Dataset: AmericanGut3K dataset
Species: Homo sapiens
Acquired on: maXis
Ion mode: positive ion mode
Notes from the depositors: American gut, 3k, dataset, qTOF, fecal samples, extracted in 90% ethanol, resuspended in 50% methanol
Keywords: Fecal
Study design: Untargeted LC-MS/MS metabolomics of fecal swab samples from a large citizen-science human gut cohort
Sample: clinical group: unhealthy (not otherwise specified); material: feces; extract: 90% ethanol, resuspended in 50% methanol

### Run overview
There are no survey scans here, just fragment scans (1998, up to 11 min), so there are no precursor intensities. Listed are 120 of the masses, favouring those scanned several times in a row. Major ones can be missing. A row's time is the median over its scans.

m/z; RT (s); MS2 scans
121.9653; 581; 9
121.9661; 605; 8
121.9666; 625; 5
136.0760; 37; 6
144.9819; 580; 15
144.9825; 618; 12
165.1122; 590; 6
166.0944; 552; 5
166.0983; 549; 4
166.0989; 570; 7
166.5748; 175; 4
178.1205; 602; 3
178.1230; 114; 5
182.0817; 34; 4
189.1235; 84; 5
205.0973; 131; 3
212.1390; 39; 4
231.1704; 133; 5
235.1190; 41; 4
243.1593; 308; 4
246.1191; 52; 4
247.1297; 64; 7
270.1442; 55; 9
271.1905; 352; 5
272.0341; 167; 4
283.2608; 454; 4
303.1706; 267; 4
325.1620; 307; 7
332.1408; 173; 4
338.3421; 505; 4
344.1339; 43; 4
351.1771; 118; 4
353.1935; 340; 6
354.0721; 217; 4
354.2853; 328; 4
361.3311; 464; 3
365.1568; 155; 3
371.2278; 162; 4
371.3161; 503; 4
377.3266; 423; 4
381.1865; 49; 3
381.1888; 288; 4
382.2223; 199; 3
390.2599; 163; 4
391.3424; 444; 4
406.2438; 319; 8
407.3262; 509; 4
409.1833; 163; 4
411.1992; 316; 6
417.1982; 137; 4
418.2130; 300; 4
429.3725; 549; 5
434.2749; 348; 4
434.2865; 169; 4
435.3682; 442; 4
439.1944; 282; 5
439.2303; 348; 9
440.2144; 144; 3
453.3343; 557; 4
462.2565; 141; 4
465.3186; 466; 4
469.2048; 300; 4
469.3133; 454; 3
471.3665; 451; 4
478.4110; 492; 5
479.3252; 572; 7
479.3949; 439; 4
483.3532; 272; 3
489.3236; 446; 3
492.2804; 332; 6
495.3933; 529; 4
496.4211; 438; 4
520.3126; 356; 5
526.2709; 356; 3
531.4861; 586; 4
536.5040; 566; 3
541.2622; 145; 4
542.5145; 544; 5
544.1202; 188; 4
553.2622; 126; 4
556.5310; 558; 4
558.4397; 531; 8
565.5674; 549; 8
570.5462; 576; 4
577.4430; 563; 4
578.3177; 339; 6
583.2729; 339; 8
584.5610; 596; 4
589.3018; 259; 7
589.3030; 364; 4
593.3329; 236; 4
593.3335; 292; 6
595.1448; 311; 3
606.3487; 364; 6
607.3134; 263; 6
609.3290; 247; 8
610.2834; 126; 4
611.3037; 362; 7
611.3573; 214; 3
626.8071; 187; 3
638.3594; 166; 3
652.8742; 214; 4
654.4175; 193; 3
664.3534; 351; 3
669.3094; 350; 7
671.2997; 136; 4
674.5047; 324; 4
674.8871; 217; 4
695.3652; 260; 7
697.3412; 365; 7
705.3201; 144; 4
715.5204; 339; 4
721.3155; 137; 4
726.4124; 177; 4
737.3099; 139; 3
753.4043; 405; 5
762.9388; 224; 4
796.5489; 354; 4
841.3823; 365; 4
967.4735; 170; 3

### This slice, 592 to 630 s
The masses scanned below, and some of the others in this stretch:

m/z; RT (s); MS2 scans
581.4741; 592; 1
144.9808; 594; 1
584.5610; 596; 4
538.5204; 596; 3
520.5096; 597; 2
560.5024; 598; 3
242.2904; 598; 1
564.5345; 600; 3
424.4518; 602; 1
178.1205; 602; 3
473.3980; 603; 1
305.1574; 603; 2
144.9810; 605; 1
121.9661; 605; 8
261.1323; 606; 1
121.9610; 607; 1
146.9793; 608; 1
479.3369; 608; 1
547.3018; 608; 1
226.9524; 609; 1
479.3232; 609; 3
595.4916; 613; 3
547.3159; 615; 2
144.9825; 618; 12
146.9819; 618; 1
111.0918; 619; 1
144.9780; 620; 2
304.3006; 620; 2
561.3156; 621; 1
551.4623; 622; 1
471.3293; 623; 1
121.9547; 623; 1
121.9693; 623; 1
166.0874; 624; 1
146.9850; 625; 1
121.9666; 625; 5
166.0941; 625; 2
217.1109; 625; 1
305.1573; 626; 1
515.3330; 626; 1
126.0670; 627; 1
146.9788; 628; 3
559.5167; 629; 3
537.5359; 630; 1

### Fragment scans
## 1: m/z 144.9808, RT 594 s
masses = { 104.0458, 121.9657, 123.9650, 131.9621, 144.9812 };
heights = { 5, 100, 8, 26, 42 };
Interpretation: Likely inorganic or metal-containing ion.

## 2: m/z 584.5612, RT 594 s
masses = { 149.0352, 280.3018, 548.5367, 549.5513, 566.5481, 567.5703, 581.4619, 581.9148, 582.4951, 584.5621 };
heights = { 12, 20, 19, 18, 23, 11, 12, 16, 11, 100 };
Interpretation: Composition C36H74NO4+; not identified further.

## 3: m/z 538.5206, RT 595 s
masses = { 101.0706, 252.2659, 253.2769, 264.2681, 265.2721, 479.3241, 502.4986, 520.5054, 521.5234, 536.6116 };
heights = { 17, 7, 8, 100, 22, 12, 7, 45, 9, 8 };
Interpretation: Likely the lipid Cer 34:1;O2 (C34H67NO3, [M+H]+).
Fragment ions: 264.2681 C18H34N+ | 502.4986 C34H64NO+

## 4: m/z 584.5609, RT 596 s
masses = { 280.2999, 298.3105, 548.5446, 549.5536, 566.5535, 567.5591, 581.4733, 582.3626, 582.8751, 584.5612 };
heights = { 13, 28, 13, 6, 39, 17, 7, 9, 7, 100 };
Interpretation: Ion C36H74NO4+, likely [M+H]+ of C36H73NO4; structure open.

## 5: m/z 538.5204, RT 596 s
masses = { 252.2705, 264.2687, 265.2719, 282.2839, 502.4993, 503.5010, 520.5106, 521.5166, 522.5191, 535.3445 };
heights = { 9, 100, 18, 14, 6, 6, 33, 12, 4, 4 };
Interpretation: A weak lead: Cer 34:1;O2, C34H67NO3, [M+H]+. This scan alone may not settle the call.
Fragment ions: 264.2687 C18H34N+ | 502.4993 C34H64NO+ | 520.5106 C34H66NO2+

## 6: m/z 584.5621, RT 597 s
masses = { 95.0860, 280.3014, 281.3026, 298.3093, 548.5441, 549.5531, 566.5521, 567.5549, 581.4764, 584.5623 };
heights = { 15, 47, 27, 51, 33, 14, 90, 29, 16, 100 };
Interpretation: Ion C36H74NO4+, likely [M+H]+ of C36H73NO4; structure open.

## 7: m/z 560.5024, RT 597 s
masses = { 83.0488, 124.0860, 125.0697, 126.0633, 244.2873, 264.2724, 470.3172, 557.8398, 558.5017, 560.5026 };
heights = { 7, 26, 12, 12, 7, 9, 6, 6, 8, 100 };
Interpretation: Appears at about the same time as scan 3, and the two masses fit one molecule, C34H67NO3, as [M+H]+ there and [M+Na]+ here. Going by this scan only: Composition C36H66NO3+; not identified further. This scan alone may not settle the call.

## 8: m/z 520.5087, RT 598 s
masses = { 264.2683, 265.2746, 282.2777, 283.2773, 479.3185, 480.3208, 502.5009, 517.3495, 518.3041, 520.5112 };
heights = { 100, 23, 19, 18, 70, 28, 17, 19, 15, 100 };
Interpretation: Elutes with scan 3, and the two masses fit one molecule, C34H67NO3, as [M+H]+ there and [M+H-H2O]+ here. That would make the ion C34H66NO2+.

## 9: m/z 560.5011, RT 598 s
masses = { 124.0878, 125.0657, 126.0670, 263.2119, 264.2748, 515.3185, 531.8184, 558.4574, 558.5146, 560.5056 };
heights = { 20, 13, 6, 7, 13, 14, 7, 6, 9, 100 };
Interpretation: Appears at about the same time as scan 3, and the two masses fit one molecule, C34H67NO3, as [M+H]+ there and [M+Na]+ here. Going by this scan only: Best ion formula, uncertain: C36H66NO3+. This scan alone may not settle the call.

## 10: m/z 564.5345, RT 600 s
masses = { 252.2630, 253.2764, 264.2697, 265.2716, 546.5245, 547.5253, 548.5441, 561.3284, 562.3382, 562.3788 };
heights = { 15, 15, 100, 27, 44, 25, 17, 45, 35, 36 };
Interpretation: Likely the lipid Cer 36:2;O2 (C36H69NO3, [M+H]+).

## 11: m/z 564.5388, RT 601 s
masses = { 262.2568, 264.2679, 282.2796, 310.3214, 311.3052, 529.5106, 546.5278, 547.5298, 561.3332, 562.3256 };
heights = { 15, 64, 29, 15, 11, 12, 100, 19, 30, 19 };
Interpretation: Precursor loses H2O to 546.5278.

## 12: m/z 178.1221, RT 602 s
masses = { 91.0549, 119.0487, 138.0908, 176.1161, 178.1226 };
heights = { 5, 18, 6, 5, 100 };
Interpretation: Ion C11H16NO+, likely [M+H]+ of C11H15NO; structure open.
Fragment ions: 91.0549 C7H7+ | 119.0487 C8H7O+ | 138.0908 C8H12NO+ | 178.1226 precursor

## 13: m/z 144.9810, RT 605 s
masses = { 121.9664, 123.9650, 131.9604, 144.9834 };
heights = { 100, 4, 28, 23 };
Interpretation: Likely inorganic or metal-containing ion.

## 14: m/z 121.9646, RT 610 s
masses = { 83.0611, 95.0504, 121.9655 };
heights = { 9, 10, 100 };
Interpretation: Likely inorganic or metal-containing ion. This scan alone may not settle the call.

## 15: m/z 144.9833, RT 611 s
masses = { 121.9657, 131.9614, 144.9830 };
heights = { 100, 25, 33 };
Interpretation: Composition C5H2N2NaS+; not identified further. This scan alone may not settle the call. Much of the strong signal is not assigned to this ion.

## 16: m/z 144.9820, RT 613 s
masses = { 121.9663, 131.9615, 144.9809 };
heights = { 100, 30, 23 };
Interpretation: Likely inorganic or metal-containing ion.

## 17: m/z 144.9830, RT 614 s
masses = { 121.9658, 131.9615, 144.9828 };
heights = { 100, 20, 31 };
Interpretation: Likely inorganic or metal-containing ion.

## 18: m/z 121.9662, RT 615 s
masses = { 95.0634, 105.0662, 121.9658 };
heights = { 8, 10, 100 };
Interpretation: Likely inorganic or metal-containing ion. This scan alone may not settle the call.

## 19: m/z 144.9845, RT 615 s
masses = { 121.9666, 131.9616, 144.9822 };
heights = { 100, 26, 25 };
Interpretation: Likely inorganic or metal-containing ion. This scan alone may not settle the call.

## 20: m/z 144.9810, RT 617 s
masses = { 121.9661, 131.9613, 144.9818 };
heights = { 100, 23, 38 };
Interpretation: Likely inorganic or metal-containing ion.

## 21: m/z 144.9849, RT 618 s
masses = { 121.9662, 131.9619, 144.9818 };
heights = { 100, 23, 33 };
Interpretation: Likely inorganic or metal-containing ion. This scan alone may not settle the call.

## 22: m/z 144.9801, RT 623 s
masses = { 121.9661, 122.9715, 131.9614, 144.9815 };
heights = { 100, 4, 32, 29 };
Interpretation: Likely inorganic or metal-containing ion.

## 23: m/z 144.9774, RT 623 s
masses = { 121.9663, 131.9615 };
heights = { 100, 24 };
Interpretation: Likely inorganic or metal-containing ion.

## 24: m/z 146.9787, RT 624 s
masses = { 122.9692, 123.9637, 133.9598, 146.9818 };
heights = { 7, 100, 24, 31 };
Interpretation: Likely inorganic or metal-containing ion.

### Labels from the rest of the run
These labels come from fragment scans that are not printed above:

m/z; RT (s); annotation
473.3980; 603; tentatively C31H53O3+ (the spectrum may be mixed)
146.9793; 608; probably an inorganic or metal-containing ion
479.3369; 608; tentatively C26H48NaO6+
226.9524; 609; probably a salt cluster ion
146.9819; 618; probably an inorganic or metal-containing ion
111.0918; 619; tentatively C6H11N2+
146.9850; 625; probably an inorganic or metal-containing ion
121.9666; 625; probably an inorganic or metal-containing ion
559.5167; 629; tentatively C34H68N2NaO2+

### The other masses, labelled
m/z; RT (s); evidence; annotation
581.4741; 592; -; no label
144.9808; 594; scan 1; probably an inorganic or metal-containing ion
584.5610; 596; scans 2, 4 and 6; probably C36H73NO4 [M+H]+
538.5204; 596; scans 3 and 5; likely Cer 34:1;O2, C34H67NO3 [M+H]+
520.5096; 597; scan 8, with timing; probably [M+H-H2O]+ of the molecule that gives 538.5204 (likely Cer 34:1;O2)
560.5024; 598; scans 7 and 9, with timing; probably C36H66NO3+, though it may just be [M+Na]+ of the molecule that gives 538.5204 (likely Cer 34:1;O2)
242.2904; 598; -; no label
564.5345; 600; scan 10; likely Cer 36:2;O2, C36H69NO3 [M+H]+
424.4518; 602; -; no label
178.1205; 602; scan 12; probably C11H15NO [M+H]+
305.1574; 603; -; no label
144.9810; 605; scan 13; probably an inorganic or metal-containing ion
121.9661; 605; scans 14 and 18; probably an inorganic or metal-containing ion
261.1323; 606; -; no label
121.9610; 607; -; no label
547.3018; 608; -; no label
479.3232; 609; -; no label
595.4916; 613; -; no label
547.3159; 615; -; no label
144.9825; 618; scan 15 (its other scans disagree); probably C5H2N2NaS+ (the spectrum may be mixed)
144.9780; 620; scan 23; probably an inorganic or metal-containing ion
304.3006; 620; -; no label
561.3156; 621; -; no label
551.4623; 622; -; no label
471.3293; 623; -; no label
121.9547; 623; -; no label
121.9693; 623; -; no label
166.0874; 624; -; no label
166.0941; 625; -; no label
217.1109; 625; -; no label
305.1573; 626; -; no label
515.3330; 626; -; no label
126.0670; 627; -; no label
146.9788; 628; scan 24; probably an inorganic or metal-containing ion
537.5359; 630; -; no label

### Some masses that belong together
- At 596 s, 2 masses probably come from one molecule, likely Cer 34:1;O2 (C34H67NO3): 538.5204 [M+H]+ and 520.5096 [M+H-H2O]+.